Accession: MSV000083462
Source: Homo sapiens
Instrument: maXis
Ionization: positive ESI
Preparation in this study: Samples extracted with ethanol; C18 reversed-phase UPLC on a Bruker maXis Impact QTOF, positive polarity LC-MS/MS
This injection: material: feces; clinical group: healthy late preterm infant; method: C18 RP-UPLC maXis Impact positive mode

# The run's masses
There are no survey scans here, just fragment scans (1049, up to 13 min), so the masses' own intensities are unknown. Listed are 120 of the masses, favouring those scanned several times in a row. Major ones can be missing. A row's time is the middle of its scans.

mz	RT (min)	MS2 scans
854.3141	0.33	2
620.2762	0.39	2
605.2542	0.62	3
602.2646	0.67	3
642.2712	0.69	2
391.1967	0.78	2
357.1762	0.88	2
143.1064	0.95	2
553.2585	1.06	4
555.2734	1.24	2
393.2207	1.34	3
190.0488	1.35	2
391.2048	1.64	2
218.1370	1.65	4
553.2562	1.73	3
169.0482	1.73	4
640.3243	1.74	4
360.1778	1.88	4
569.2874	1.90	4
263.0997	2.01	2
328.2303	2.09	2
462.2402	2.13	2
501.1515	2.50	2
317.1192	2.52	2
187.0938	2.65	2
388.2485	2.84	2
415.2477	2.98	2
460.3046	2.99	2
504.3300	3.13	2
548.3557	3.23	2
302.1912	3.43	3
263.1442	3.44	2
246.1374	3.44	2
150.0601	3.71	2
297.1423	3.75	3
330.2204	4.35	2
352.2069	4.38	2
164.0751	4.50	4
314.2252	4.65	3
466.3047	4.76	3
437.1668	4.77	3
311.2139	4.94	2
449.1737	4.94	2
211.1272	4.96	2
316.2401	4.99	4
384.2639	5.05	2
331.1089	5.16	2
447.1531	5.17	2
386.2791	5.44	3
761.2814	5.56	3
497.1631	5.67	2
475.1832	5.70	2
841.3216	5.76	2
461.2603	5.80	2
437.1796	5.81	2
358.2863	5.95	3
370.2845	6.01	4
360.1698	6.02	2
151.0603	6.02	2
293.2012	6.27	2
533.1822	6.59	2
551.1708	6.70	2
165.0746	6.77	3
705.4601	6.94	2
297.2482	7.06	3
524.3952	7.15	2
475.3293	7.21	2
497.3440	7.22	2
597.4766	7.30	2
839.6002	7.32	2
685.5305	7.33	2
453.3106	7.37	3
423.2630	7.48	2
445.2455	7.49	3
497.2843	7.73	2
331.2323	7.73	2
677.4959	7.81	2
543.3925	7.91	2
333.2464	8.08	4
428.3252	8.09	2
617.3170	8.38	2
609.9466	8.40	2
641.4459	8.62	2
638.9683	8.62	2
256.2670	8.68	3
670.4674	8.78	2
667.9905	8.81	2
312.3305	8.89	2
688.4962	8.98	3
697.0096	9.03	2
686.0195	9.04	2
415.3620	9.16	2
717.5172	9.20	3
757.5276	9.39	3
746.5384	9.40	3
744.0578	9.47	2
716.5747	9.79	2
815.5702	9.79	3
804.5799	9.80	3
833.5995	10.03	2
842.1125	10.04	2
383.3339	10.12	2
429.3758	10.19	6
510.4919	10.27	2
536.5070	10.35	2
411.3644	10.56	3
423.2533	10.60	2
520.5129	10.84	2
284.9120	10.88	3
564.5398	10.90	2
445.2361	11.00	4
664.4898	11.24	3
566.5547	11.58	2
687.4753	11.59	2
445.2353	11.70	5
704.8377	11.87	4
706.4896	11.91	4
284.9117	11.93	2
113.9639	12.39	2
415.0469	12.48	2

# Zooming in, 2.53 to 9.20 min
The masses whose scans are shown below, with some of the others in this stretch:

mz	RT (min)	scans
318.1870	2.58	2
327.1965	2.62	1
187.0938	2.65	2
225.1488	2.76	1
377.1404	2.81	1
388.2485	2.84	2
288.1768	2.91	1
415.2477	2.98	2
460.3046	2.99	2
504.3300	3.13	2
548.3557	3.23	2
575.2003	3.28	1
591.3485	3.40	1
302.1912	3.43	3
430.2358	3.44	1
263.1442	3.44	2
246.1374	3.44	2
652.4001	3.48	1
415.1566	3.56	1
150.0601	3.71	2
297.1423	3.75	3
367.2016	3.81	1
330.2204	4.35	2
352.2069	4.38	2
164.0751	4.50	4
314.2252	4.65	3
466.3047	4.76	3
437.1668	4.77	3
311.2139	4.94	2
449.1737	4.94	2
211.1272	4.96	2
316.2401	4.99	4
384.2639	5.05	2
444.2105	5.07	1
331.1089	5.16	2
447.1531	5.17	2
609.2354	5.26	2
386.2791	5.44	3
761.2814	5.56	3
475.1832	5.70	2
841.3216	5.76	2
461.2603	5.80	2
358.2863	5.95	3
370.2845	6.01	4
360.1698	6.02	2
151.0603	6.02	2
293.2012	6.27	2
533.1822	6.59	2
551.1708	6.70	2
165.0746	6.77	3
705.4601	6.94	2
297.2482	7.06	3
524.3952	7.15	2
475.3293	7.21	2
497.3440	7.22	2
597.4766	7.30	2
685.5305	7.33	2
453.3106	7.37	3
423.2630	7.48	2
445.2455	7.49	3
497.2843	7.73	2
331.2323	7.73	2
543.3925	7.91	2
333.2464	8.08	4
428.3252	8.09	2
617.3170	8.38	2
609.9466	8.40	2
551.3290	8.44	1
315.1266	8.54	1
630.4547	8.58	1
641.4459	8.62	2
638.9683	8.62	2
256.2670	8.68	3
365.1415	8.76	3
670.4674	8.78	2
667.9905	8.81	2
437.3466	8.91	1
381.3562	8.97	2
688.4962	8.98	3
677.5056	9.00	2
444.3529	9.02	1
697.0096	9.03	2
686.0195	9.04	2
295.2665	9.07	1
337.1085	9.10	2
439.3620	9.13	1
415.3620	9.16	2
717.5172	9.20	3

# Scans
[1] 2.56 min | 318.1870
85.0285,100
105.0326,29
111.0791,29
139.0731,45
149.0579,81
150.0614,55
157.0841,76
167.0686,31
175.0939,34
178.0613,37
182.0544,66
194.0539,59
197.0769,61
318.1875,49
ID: The ion is C15H28NO6+. Much of the strong signal is not assigned to this ion.

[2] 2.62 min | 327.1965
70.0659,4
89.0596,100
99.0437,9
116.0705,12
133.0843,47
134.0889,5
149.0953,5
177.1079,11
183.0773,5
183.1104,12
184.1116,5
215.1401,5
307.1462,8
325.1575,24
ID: Ion formula probably C18H31O3S+. This scan alone may not settle the call. Much of the strong signal is not assigned to this ion.

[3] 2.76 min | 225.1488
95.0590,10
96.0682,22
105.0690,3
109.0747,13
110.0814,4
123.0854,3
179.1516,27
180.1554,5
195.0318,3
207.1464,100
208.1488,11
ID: Ion formula probably C13H21O3+. This ion alone may not settle the call. Much of the strong signal is not assigned to this ion.

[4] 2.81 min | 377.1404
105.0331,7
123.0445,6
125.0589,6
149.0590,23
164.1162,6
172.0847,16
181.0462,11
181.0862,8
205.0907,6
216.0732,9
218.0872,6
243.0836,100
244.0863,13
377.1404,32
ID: Tentatively Riboflavin, Cc1cc2nc3c(=O)[nH]c(=O)nc-3n(CC(O)C(O)C(O)CO)c2cc1C (C17H20N4O6, [M+H]+). Estimated probability 0.58.
Peaks:
  105.0331: C7H5O+
  123.0445: C7H7O2+
  181.0462: C4H9N2O6+ loss of C13H12N2
  181.0862: C10H13O3+ loss of C7H8N4O3
Chance of each structure for C17H20N4O6 [M+H]+:
  Riboflavin, Cc1cc2nc3c(=O)[nH]c(=O)nc-3n(CC(O)C(O)C(O)CO)c2cc1C 0.58
  Cc1ccc2c(nc3c(=O)[nH]c(=O)nc-3n2CC(O)C(O)C(O)CO)c1C 0.06
  something else 0.36

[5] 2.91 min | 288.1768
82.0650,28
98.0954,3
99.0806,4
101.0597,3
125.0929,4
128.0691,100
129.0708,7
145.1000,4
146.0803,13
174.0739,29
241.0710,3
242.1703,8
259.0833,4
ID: Likely formula C14H25NO5 ([M+H]+, ion C14H26NO5+).

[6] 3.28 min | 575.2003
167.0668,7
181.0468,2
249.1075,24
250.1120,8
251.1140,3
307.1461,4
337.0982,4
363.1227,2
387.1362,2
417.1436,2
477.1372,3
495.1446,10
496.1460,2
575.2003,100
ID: Ion formula probably C26H39O10S2+. This ion alone may not settle the call.

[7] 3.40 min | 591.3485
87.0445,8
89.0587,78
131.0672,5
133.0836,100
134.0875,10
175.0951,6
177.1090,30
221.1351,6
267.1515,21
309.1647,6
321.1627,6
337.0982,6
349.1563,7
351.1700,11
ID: Ion formula probably C32H51N2O6S+. The call may need more than this one scan.

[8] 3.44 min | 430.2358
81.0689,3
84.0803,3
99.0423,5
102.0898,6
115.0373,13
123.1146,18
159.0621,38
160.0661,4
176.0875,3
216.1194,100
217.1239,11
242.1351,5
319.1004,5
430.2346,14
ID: Ion formula probably C21H33N3NaO5+. This ion alone may not settle the call. Estimated probability 0.73.
Peaks:
  99.0423: C3H8NaO2+
  115.0373: C3H8NaO3+
  216.1194: C8H19NNaO4+
  242.1351: C10H21NNaO4+ loss of C11H12N2O
  430.2346: precursor

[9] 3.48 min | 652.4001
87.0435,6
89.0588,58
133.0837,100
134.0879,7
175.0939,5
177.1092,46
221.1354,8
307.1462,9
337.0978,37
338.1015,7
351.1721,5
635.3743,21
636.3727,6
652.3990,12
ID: Ion formula probably C35H58NO10+. The call may need more than this one scan. Much of the strong signal is not assigned to this ion.

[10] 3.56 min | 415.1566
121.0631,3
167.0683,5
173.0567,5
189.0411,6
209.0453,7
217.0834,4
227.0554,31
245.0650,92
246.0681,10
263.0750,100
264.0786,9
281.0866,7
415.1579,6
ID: Reads as metal adduct ion. Estimated probability 0.81.

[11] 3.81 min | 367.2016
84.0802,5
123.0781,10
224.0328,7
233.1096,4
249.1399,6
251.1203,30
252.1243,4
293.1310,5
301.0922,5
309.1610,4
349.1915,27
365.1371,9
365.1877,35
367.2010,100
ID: Ion formula probably C22H27N2O3+. Estimated probability 0.54.
Peaks:
  84.0802: C5H10N+
  123.0781: C3H11N2O3+
  233.1096: C16H13N2+ loss of C6H14O3
  249.1399: C17H17N2+ loss of C5H10O3
  251.1203: C16H15N2O+ loss of C6H12O2
  293.1310: C18H17N2O2+ loss of C4H10O
  309.1610: C19H21N2O2+ loss of C3H6O
  349.1915: C22H25N2O2+ loss of H2O
  367.2010: precursor

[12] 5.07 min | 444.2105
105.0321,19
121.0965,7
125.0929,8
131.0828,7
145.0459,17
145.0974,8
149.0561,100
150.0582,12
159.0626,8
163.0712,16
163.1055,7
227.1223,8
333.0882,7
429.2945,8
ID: Ion formula probably C17H34NO12+. The call may need more than this one scan. Much of the strong signal is not assigned to this ion.

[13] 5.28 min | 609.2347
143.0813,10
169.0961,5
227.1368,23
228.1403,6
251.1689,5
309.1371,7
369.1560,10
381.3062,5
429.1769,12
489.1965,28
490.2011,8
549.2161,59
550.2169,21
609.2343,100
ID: Ion formula probably C31H38NaO11+. This scan alone may not settle the call. Estimated probability 0.72.
Peaks:
  309.1371: C16H21O6+
  489.1965: C29H29O7+
  609.2343: precursor

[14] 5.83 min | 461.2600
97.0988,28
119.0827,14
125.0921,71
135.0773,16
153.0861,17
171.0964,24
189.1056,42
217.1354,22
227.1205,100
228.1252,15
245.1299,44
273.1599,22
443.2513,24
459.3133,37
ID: Ion formula probably C23H38N2NaO6+. This scan alone may not settle the call. Estimated probability 0.68.
Peaks:
  153.0861: C4H13N2O4+
  217.1354: C13H17N2O+
  227.1205: C14H15N2O+
  443.2513: C23H36N2NaO5+ loss of H2O

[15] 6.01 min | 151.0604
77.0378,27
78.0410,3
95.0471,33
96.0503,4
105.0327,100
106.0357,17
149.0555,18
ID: Ion formula probably C6H7N4O+. This scan alone may not settle the call. Estimated probability 0.73.

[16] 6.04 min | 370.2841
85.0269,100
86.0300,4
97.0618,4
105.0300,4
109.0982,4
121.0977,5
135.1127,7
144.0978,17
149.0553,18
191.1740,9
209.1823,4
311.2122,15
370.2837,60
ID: Ion formula probably C21H37N3NaO+. This ion alone may not settle the call. Estimated probability 0.57.
Peaks:
  97.0618: C4H10NaO+
  311.2122: C18H28N2NaO+ loss of C3H9N
  370.2837: precursor

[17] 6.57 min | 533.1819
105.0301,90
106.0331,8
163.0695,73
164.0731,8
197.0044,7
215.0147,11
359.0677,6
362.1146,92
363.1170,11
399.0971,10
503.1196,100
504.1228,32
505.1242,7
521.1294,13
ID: Ion formula probably C30H29O9+. This ion alone may not settle the call. Much of the strong signal is not assigned to this ion.

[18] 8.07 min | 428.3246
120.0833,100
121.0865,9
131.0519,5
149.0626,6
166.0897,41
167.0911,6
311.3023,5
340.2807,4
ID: Ion formula probably C28H43O3+. What was isolated is the M+1 isotope of that ion.

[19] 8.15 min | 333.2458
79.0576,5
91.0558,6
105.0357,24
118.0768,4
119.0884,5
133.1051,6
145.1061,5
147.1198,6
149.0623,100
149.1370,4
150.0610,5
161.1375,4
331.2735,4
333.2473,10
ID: Ion formula probably C21H33O3+. This scan alone may not settle the call. Much of the strong signal is not assigned to this ion.

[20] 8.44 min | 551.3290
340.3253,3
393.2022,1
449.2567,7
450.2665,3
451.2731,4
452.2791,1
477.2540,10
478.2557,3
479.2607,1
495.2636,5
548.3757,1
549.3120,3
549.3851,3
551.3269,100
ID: Ion formula probably C33H44FN2O4+. This scan alone may not settle the call. Estimated probability 0.73.
Peaks:
  393.2022: C24H26FN2O2+ loss of C9H18O2
  477.2540: C29H34FN2O3+ loss of C4H10O
  495.2636: C29H36FN2O4+ loss of C4H8
  551.3269: precursor
Chance of each structure for C33H43FN2O4 [M+H]+:
  Cc1nc2c(cc(C3CCC(C)(C)CC3)n2C)c(-c2cc(F)c3c(c2C)CCCO3)c1C(OC(C)(C)C)C(=O)O 0.27
  something else 0.73

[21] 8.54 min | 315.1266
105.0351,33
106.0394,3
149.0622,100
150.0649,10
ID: Likely Diethylene glycol dibenzoate, O=C(OCCOCCOC(=O)c1ccccc1)c1ccccc1 or a close isomer (C18H18O5, [M+H]+). Estimated probability 0.89.
Peaks:
  105.0351: C7H5O+
  149.0622: C9H9O2+ loss of C9H10O3
Chance of each structure for C18H18O5 [M+H]+:
  Diethylene glycol dibenzoate, O=C(OCCOCCOC(=O)c1ccccc1)c1ccccc1 0.45
  something else 0.55

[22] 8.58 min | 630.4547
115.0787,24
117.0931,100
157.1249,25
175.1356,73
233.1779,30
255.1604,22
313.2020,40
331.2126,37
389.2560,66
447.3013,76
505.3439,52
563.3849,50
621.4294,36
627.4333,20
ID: Ion formula probably C32H65NNaO9+. This ion alone may not settle the call. Estimated probability 0.84.
Peaks:
  117.0931: C6H13O2+
  157.1249: C9H17O2+
  447.3013: C23H43O8+
  505.3439: C26H49O9+

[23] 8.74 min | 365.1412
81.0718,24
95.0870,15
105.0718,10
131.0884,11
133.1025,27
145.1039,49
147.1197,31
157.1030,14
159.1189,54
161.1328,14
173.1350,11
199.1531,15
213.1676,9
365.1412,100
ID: Ion formula probably C22H21O5+. Estimated probability 0.68.
Peaks:
  81.0718: C6H9+
  95.0870: C7H11+
  105.0718: C8H9+
  133.1025: C10H13+
  157.1030: C12H13+
  159.1189: C12H15+
  365.1412: precursor

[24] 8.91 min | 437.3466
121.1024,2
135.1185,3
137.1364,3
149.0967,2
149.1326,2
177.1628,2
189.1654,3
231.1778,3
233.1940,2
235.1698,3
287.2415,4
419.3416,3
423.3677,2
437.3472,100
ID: The ion is C30H45O2+. Estimated probability 0.91. Class: Prenol lipids. This scan alone may not settle the call.
Peaks:
  121.1024: C9H13+
  135.1185: C10H15+
  149.0967: C10H13O+
  149.1326: C11H17+
  177.1628: C13H21+
  189.1654: C14H21+
  231.1778: C16H23O+
  235.1698: C15H23O2+
  287.2415: C20H31O+ loss of C10H14O
  437.3472: precursor

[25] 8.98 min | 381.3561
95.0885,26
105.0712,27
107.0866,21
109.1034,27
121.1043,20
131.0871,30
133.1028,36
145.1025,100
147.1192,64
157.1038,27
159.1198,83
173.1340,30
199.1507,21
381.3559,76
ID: Likely formula C28H48O2 ([M+H-2H2O]+, ion C28H45+). Estimated probability 0.72.
Peaks:
  105.0712: C8H9+
  107.0866: C8H11+
  109.1034: C8H13+
  131.0871: C10H11+
  133.1028: C10H13+
  145.1025: C11H13+
  147.1192: C11H15+
  157.1038: C12H13+
  173.1340: C13H17+
  199.1507: C15H19+ loss of C13H26
  381.3559: precursor

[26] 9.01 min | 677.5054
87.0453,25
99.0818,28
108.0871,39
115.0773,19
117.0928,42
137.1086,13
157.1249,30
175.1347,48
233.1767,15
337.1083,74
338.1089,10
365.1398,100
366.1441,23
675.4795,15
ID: Ion formula probably C37H70N2NaO7+. This scan alone may not settle the call.

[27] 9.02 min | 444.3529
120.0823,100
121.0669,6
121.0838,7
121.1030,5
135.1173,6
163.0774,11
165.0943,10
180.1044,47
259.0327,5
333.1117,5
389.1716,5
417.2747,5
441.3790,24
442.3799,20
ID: Likely formula C28H45NO3 ([M+H]+, ion C28H46NO3+). Estimated probability 0.90. Class: Carboxylic acids and derivatives.
Peaks:
  120.0823: C8H10N+
  121.0669: C8H9O+
  121.1030: C9H13+
  135.1173: C10H15+
  163.0774: C10H11O2+
  180.1044: C10H14NO2+

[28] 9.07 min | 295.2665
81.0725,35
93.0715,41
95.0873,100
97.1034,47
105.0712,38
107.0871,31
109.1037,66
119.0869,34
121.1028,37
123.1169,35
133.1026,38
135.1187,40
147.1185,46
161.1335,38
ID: Ion formula probably C19H35O2+. Estimated probability 0.78.
Peaks:
  93.0715: C7H9+
  95.0873: C7H11+
  97.1034: C7H13+ loss of C12H22O2
  105.0712: C8H9+
  107.0871: C8H11+ loss of C11H24O2
  119.0869: C9H11+
  121.1028: C9H13+ loss of C10H22O2
  123.1169: C9H15+ loss of C10H20O2
  133.1026: C10H13+
  135.1187: C10H15+ loss of C9H20O2
  147.1185: C11H15+
  161.1335: C12H17+

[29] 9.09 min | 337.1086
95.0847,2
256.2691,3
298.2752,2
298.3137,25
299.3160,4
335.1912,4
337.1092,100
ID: Ion formula probably C18H18NaO5+. This scan alone may not settle the call.

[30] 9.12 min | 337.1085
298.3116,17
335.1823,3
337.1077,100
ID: Ion formula probably C18H18NaO5+. This scan alone may not settle the call.

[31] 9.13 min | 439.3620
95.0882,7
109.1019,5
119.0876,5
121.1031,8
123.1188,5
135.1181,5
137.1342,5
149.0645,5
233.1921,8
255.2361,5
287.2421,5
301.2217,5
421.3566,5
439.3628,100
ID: Ion formula probably C30H47O2+. This scan alone may not settle the call. Estimated probability 0.89.
Peaks:
  109.1019: C8H13+
  119.0876: C9H11+
  121.1031: C9H13+
  123.1188: C9H15+
  135.1181: C10H15+
  137.1342: C10H17+
  233.1921: C16H25O+
  439.3628: precursor

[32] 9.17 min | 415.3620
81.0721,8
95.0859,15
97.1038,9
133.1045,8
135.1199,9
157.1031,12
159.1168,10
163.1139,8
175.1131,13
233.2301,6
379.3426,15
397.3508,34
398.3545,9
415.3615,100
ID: Likely formula C28H46O2 ([M+H]+, ion C28H47O2+). This scan alone may not settle the call. Estimated probability 0.72.
Peaks:
  81.0721: C6H9+
  95.0859: C7H11+
  157.1031: C12H13+
  159.1168: C12H15+
  163.1139: C11H15O+
  175.1131: C12H15O+
  233.2301: C17H29+ loss of C11H18O2
  397.3508: C28H45O+ loss of H2O
  415.3615: precursor
Chance of each structure for C28H46O2 [M+H]+:
  CC(C)C(C)CCC(C)C1CCC2C3C(C=O)=C4CC(O)CCC4(C)C3CCC12C 0.15
  7-Ketocampesterol, CC(C)C(C)CCC(C)C1CCC2C3C(=O)C=C4CC(O)CCC4(C)C3CCC12C 0.11
  CCC(CCCC1CCC2C3C(=O)C=C4CC(O)CCC4(C)C3CCC12C)C(C)C 0.08
  CC(CCCC(C)(C)C)C1CCC2C3C(=O)C=C4CC(O)CCC4(C)C3CCC12C 0.05
  C=C1C(=CC=C2CCCC3(C)C2CCC3C(C)CCC(C)C(C)C)CC(O)CC1O 0.04
  something else 0.57

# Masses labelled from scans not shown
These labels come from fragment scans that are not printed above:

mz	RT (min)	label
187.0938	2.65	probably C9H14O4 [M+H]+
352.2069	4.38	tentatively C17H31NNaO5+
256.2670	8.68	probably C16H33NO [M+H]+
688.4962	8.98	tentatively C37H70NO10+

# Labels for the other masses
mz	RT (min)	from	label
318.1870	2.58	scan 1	probably C15H28NO6+ (the spectrum may be mixed)
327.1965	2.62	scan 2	tentatively C18H31O3S+ (the spectrum may be mixed), in a PEG-type series, so probably a contaminant
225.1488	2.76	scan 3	tentatively C13H21O3+ (the spectrum may be mixed)
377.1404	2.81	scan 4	tentatively Riboflavin, C17H20N4O6 [M+H]+
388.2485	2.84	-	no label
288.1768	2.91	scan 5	probably C14H25NO5 [M+H]+
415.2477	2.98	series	likely a PEG-type polymer or detergent, in a series with steps of C2H4O
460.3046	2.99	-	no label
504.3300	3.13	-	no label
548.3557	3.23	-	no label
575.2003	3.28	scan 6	tentatively C26H39O10S2+
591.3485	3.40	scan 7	tentatively C32H51N2O6S+
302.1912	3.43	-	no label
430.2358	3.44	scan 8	tentatively C21H33N3NaO5+
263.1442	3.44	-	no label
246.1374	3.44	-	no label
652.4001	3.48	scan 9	tentatively C35H58NO10+ (the spectrum may be mixed)
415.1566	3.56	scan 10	probably a metal adduct ion
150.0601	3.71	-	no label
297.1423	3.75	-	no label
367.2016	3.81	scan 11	tentatively C22H27N2O3+
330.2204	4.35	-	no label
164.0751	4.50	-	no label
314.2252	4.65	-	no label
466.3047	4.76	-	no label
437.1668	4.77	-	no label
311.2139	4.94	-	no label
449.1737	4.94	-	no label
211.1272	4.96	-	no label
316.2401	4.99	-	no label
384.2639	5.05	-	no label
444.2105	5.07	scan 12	tentatively C17H34NO12+ (the spectrum may be mixed)
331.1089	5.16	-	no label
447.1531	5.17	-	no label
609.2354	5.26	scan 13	tentatively C31H38NaO11+
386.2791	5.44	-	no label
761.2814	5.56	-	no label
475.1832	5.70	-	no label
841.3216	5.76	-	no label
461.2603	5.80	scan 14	tentatively C23H38N2NaO6+
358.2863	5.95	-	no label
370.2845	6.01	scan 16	tentatively C21H37N3NaO+
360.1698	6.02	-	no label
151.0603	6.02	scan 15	tentatively C6H7N4O+
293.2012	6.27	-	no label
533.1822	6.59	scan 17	tentatively C30H29O9+ (the spectrum may be mixed)
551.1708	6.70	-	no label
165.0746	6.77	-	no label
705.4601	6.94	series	likely a PEG-type polymer or detergent, in a series with steps of C2H4O
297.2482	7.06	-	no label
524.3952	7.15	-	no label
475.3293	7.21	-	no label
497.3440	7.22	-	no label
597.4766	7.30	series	likely a PEG-type polymer or detergent, in a series with steps of C2H4O
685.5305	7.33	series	likely a PEG-type polymer or detergent, in a series with steps of C2H4O
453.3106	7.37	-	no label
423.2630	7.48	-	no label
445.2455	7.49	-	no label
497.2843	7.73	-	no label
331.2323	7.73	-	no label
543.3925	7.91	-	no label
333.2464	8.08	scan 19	tentatively C21H33O3+ (the spectrum may be mixed)
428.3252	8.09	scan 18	perhaps an isotope peak of C28H43O3+
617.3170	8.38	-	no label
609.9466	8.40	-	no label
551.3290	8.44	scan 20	tentatively C33H44FN2O4+
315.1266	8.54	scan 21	likely Diethylene glycol dibenzoate or an isomer, C18H18O5 [M+H]+, usually a lab contaminant
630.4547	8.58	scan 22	tentatively C32H65NNaO9+
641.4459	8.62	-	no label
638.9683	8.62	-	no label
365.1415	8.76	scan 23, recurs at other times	tentatively C22H21O5+ (perhaps background, or a peak's tail)
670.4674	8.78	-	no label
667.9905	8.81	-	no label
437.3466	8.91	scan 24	probably C30H45O2+
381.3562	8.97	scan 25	probably C28H48O2 [M+H-2H2O]+
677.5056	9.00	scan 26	tentatively C37H70N2NaO7+
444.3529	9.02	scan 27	probably C28H45NO3 [M+H]+
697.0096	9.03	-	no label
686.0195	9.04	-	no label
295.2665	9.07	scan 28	tentatively C19H35O2+
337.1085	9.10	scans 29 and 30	tentatively C18H18NaO5+
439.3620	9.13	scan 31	tentatively C30H47O2+
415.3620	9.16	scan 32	probably C28H46O2 [M+H]+
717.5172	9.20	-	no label